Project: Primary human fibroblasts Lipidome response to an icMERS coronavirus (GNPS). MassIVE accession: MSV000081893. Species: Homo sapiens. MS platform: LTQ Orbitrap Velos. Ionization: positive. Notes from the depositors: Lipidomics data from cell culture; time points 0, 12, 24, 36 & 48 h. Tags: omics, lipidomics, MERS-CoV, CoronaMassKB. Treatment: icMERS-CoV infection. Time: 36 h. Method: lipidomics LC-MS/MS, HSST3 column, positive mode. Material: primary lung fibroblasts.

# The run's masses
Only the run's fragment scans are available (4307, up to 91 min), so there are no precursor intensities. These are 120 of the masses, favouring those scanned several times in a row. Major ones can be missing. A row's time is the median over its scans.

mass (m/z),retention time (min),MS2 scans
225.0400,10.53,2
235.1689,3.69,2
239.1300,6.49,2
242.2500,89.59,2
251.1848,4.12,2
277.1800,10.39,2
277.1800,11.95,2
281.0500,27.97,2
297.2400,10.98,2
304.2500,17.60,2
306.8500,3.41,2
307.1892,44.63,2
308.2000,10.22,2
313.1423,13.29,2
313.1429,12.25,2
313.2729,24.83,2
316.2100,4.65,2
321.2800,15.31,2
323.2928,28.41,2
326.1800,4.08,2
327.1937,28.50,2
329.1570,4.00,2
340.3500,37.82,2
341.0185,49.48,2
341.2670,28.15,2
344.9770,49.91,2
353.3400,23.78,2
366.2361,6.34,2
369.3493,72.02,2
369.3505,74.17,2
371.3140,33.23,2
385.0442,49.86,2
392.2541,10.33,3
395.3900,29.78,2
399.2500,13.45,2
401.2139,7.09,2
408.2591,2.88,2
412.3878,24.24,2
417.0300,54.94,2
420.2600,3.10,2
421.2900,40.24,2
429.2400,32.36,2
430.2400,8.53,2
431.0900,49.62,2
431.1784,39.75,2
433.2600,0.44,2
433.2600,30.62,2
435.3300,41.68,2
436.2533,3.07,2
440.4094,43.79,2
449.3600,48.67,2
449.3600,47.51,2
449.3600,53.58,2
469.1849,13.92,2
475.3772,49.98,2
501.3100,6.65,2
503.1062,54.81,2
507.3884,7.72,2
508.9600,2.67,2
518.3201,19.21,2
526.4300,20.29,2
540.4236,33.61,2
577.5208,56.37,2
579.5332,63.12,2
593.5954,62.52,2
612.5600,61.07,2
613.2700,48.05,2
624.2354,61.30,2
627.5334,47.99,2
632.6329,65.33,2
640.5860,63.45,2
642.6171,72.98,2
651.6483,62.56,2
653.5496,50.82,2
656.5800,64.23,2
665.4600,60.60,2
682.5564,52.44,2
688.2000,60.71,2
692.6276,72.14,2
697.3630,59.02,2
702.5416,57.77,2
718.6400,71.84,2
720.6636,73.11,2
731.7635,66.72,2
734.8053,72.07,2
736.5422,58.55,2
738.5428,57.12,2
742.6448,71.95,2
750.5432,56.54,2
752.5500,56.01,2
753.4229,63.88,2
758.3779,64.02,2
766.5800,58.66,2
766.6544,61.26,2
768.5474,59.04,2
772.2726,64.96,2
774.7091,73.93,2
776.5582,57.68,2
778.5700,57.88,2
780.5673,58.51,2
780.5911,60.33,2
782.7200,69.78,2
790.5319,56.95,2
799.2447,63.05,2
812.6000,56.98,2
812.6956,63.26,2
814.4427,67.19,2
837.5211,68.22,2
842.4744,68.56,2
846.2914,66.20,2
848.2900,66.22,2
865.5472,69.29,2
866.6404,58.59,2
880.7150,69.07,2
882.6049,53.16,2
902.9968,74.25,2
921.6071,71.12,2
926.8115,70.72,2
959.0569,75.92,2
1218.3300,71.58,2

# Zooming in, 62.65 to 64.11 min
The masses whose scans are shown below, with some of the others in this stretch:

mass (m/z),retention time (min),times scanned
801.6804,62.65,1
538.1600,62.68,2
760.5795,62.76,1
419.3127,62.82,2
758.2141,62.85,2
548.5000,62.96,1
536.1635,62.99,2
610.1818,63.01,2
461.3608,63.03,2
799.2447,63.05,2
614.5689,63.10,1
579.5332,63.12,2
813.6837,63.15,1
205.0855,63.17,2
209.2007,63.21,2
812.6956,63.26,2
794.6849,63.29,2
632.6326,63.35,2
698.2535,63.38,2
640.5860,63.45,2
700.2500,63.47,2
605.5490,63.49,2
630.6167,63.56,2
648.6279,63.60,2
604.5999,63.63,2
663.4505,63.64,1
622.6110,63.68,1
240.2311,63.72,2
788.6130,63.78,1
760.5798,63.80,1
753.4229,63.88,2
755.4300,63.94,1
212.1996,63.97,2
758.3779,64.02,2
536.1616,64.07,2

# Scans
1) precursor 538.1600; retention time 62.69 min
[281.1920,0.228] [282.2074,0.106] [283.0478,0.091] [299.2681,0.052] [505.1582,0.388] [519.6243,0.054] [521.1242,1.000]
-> Formula candidates: C25H29N3NaO7S+ 0.08. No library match.

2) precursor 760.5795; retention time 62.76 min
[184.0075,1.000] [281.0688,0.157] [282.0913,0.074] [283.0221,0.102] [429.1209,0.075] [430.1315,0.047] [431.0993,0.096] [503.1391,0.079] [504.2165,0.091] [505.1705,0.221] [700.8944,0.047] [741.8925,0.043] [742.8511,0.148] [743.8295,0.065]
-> Best ion formula, uncertain: C42H83NO8P+. A better scan would help confirm this.

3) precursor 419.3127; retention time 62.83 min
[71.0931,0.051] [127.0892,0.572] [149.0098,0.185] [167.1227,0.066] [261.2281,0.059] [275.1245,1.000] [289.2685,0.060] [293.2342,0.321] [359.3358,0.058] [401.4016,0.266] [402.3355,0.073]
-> Ion formula C26H43O4+; adduct and structure open. A better scan would help confirm this. Much of the strong signal is not assigned to this ion.

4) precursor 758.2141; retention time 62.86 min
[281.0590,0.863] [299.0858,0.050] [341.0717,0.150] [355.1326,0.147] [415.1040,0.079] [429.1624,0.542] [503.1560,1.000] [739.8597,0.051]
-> Reads as siloxane background ion. A better scan would help confirm this. Confidence 0.93.

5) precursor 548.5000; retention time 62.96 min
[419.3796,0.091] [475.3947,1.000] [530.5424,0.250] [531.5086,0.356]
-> Best ion formula, uncertain: C35H66NO3+. A better scan would help confirm this. Much of the strong signal is not assigned to this ion.

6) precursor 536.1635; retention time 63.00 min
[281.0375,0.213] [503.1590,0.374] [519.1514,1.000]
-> Reads as siloxane background ion. A better scan would help confirm this. Confidence 0.93.

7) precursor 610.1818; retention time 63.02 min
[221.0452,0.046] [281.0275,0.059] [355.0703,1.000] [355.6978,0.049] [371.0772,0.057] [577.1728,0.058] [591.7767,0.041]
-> Reads as siloxane background ion. Confidence 0.95.

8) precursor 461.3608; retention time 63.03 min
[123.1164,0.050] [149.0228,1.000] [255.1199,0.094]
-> C29H49O4+; most likely C29H48O4 as [M+H]+. No structure assigned. Confidence 0.88. Class: Benzene and substituted derivatives.
Chance of each structure for C29H48O4 [M+H]+:
- 1-O-decyl 2-O-undecyl benzene-1,2-dicarboxylate, CCCCCCCCCCCOC(=O)c1ccccc1C(=O)OCCCCCCCCCC: 0.16
- 2-henicosoxycarbonylbenzoic acid, CCCCCCCCCCCCCCCCCCCCCOC(=O)c1ccccc1C(=O)O: 0.10
- 2-O-heptan-2-yl 1-O-tetradecyl benzene-1,2-dicarboxylate, CCCCCCCCCCCCCCOC(=O)c1ccccc1C(=O)OC(C)CCCCC: 0.03
- something else: 0.71
Fragment ions:
- m/z 149.0228 C8H5O3+
- m/z 123.1164 C9H15+

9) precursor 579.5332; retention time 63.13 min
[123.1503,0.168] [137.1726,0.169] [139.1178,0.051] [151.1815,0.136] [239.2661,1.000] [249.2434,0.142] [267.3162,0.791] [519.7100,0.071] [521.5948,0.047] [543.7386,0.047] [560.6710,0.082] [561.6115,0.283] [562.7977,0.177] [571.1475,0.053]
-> Ion formula C37H71O4+; adduct and structure open. A better scan would help confirm this.

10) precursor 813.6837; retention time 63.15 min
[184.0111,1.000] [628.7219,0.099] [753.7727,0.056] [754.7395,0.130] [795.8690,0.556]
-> Best ion formula, uncertain: C47H94N2O6P+. This ion alone may not settle the call.

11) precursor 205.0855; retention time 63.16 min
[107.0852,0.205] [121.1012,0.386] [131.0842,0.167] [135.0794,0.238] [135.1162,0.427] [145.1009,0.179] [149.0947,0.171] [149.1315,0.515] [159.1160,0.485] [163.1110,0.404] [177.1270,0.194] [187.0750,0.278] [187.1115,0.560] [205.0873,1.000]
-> Best ion formula, uncertain: C12H13O3+.

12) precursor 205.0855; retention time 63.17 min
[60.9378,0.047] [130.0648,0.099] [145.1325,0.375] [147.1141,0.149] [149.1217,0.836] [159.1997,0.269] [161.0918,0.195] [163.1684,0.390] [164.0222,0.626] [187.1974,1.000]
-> Best ion formula, uncertain: C12H13O3+. A better scan would help confirm this. Much of the strong signal is not assigned to this ion.

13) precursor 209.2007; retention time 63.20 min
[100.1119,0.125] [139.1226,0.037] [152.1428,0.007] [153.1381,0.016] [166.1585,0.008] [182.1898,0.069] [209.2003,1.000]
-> C13H25N2+; most likely C13H24N2 as [M+H]+. No structure assigned. Confidence 0.82.
Fragment ions:
- m/z 209.2003 C13H25N2+ (precursor)
- m/z 182.1898 C12H24N+ (loss of HCN)
- m/z 166.1585 C11H20N+ (loss of C2H5N)
- m/z 153.1381 C9H17N2+ (loss of C4H8)
- m/z 152.1428 C10H18N+ (loss of C3H7N)
- m/z 139.1226 C8H15N2+ (loss of C5H10)
- m/z 100.1119 C6H14N+

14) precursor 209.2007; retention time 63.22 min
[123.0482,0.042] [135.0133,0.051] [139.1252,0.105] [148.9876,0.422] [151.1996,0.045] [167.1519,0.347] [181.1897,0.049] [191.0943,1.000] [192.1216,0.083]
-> Ion formula C13H25N2+; adduct and structure open. A better scan would help confirm this. Much of the strong signal is not assigned to this ion.

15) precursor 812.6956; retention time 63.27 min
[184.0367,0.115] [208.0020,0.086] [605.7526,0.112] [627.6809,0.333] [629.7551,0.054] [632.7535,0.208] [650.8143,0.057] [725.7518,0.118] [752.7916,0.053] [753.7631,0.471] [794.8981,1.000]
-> Ion formula C48H94NO8+; adduct and structure open. A better scan would help confirm this. Much of the strong signal is not assigned to this ion.

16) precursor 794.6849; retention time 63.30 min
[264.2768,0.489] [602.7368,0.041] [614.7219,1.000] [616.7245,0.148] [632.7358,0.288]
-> Ion formula C48H92NO7+; adduct and structure open. A better scan would help confirm this. Much of the strong signal is not assigned to this ion.

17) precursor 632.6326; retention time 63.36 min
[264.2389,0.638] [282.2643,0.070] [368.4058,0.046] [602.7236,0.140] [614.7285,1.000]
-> Best ion formula, uncertain: C42H82NO2+. This ion alone may not settle the call. Much of the strong signal is not assigned to this ion.

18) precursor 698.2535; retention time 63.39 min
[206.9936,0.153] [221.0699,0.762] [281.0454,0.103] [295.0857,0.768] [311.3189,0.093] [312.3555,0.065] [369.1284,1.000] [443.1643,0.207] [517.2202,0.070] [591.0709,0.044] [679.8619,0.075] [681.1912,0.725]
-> Reads as siloxane background ion. A better scan would help confirm this. Confidence 0.93.

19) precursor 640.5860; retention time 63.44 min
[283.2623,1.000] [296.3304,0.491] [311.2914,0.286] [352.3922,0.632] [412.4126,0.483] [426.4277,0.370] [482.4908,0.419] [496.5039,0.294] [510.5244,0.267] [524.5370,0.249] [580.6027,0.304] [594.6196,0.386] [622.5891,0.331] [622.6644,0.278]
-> Best ion formula, uncertain: C39H78NO5+. Confidence 0.73.
Fragment ions:
- m/z 524.5370 C34H70NO2+
- m/z 510.5244 C33H68NO2+
- m/z 496.5039 C32H66NO2+
- m/z 482.4908 C31H64NO2+
- m/z 426.4277 C27H56NO2+
- m/z 412.4126 C26H54NO2+
- m/z 352.3922 C24H50N+
- m/z 311.2914 C20H39O2+
- m/z 296.3304 C20H42N+
- m/z 283.2623 C18H35O2+

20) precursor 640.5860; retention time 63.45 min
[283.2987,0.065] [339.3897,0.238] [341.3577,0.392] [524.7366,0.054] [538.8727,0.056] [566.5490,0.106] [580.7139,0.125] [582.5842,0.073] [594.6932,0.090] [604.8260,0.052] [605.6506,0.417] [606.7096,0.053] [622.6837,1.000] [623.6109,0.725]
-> Best ion formula, uncertain: C39H78NO5+. A better scan would help confirm this. Much of the strong signal is not assigned to this ion.

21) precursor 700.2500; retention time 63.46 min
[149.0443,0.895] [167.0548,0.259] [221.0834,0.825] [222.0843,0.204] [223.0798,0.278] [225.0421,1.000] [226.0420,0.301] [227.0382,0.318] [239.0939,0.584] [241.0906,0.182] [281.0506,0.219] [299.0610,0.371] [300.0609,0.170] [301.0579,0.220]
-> Formula: undetermined. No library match.

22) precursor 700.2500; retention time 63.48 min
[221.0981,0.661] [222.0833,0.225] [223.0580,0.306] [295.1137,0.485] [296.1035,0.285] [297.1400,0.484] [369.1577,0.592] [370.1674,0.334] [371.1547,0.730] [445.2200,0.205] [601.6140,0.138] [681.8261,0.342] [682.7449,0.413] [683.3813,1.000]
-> Reads as siloxane background ion. A better scan would help confirm this. Confidence 0.93.

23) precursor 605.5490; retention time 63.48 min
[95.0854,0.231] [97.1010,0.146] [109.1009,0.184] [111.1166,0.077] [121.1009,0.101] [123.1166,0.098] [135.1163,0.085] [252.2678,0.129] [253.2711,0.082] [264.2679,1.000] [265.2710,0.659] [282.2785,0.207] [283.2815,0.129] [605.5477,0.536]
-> By mass alone: 135.1163 C10H15+, 123.1166 C9H15+, 121.1009 C9H13+, 111.1166 C8H15+, 109.1009 C8H13+, 97.1010 C7H13+, 95.0854 C7H11+. Formula: undetermined. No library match.

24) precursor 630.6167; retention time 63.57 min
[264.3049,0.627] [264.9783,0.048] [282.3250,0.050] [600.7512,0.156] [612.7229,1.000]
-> Reads as inorganic or metal-containing ion. Confidence 0.80.

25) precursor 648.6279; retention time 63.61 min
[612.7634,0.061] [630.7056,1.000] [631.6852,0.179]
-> Ion formula C42H82NO3+; adduct and structure open. A better scan would help confirm this. Much of the strong signal is not assigned to this ion.

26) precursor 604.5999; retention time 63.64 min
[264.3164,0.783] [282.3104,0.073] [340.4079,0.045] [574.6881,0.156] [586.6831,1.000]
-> Ion formula C40H78NO2+; adduct and structure open. A better scan would help confirm this. Much of the strong signal is not assigned to this ion.

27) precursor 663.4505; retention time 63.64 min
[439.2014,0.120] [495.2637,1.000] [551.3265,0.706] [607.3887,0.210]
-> Likely Tris(2,4-di-tert-butylphenyl)phosphate, CC(C)(C)c1ccc(OP(=O)(Oc2ccc(C(C)(C)C)cc2C(C)(C)C)Oc2ccc(C(C)(C)C)cc2C(C)(C)C)c(C(C)(C)C)c1 or a close isomer (C42H63O4P, [M+H]+). Confidence 0.75. Class: Organic phosphoric acids and derivatives.
Chance of each structure for C42H63O4P [M+H]+:
- Tris(2,4-di-tert-butylphenyl)phosphate, CC(C)(C)c1ccc(OP(=O)(Oc2ccc(C(C)(C)C)cc2C(C)(C)C)Oc2ccc(C(C)(C)C)cc2C(C)(C)C)c(C(C)(C)C)c1: 0.40
- tris(3,5-ditert-butylphenyl) phosphate, CC(C)(C)c1cc(OP(=O)(Oc2cc(C(C)(C)C)cc(C(C)(C)C)c2)Oc2cc(C(C)(C)C)cc(C(C)(C)C)c2)cc(C(C)(C)C)c1: 0.04
- something else: 0.56
Fragment ions:
- m/z 607.3887 C38H56O4P+ (loss of C4H8)
- m/z 551.3265 C34H48O4P+
- m/z 495.2637 C30H40O4P+
- m/z 439.2014 C26H32O4P+

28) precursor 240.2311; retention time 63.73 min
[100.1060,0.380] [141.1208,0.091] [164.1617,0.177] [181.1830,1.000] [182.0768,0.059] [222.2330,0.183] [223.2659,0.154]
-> Best ion formula, uncertain: C15H30NO+. Confidence 0.52.

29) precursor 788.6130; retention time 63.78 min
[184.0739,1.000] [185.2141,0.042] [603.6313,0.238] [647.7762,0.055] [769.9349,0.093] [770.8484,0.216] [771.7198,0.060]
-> Lipid: PC 36:1 (C44H86NO8P, [M+H]+). Sum composition; the individual chains are not resolved.

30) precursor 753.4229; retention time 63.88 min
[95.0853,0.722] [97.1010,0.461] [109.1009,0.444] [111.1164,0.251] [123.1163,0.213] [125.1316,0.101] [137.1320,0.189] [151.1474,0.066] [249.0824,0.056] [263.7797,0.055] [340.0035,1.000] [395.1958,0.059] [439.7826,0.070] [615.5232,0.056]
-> By mass alone: 137.1320 C10H17+, 125.1316 C9H17+, 123.1163 C9H15+, 111.1164 C8H15+, 109.1009 C8H13+, 97.1010 C7H13+, 95.0853 C7H11+. Formula: undetermined. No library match.

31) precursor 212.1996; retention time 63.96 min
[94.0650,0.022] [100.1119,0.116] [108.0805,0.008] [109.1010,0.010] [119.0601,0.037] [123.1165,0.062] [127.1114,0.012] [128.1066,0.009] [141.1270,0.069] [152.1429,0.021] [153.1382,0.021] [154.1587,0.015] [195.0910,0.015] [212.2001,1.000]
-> C13H26NO+; most likely C13H25NO as [M+H]+. No structure assigned. Confidence 0.75.
Fragment ions:
- m/z 212.2001 C13H26NO+ (precursor)
- m/z 154.1587 C10H20N+ (loss of C3H6O)
- m/z 152.1429 C10H18N+ (loss of C3H8O)
- m/z 141.1270 C9H17O+ (loss of C4H9N)
- m/z 128.1066 C7H14NO+ (loss of C6H12)
- m/z 127.1114 C8H15O+ (loss of C5H11N)
- m/z 123.1165 C9H15+ (loss of C4H11NO)
- m/z 109.1010 C8H13+
- m/z 108.0805 C7H10N+
- m/z 100.1119 C6H14N+
- m/z 94.0650 C6H8N+

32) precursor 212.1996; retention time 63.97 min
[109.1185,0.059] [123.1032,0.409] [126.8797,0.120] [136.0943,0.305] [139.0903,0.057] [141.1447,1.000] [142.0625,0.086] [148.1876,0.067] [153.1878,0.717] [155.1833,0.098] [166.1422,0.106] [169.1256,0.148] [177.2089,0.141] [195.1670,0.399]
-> Best ion formula, uncertain: C13H26NO+. A better scan would help confirm this. Much of the strong signal is not assigned to this ion.

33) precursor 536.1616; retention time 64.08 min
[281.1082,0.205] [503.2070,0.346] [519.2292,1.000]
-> Reads as siloxane background ion. A better scan would help confirm this. Confidence 0.93.

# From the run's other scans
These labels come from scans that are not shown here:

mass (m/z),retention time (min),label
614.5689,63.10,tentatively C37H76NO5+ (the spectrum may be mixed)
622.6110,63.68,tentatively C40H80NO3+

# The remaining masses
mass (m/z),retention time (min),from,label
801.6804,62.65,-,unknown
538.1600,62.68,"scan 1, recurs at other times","unknown (perhaps background, or a peak's tail)"
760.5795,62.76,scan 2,tentatively C42H83NO8P+
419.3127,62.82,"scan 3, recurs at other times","probably C26H43O4+ (the spectrum may be mixed) (perhaps background, or a peak's tail)"
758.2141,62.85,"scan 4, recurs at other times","probably a siloxane background ion (perhaps background, or a peak's tail)"
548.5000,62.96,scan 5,tentatively C35H66NO3+ (the spectrum may be mixed)
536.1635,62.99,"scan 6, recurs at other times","probably a siloxane background ion (perhaps background, or a peak's tail)"
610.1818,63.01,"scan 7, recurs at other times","probably a siloxane background ion (perhaps background, or a peak's tail)"
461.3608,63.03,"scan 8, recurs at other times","probably C29H48O4 [M+H]+ (perhaps background, or a peak's tail)"
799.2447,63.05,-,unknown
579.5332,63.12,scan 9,probably C37H71O4+
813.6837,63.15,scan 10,tentatively C47H94N2O6P+
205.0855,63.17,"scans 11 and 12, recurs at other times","tentatively C12H13O3+ (perhaps background, or a peak's tail)"
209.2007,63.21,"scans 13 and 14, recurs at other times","probably C13H24N2 [M+H]+ (perhaps background, or a peak's tail)"
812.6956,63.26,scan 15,probably C48H94NO8+ (the spectrum may be mixed)
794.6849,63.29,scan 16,probably C48H92NO7+ (the spectrum may be mixed)
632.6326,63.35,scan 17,tentatively C42H82NO2+ (the spectrum may be mixed)
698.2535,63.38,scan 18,probably a siloxane background ion
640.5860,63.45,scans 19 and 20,tentatively C39H78NO5+
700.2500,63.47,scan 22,probably a siloxane background ion
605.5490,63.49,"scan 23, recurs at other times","unknown (perhaps background, or a peak's tail)"
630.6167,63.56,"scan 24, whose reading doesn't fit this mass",unknown
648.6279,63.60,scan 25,probably C42H82NO3+ (the spectrum may be mixed)
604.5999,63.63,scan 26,probably C40H78NO2+ (the spectrum may be mixed)
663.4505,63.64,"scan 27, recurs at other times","likely Tris(2,4-di-tert-butylphenyl)phosphate or an isomer, C42H63O4P [M+H]+, usually a lab contaminant (perhaps background, or a peak's tail)"
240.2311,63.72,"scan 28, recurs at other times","tentatively C15H30NO+ (perhaps background, or a peak's tail)"
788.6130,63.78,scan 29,"PC 36:1, C44H86NO8P [M+H]+"
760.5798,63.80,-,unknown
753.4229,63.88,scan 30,unknown
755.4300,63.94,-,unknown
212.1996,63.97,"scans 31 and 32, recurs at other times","probably C13H25NO [M+H]+ (perhaps background, or a peak's tail)"
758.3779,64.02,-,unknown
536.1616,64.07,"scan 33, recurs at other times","probably a siloxane background ion (perhaps background, or a peak's tail)"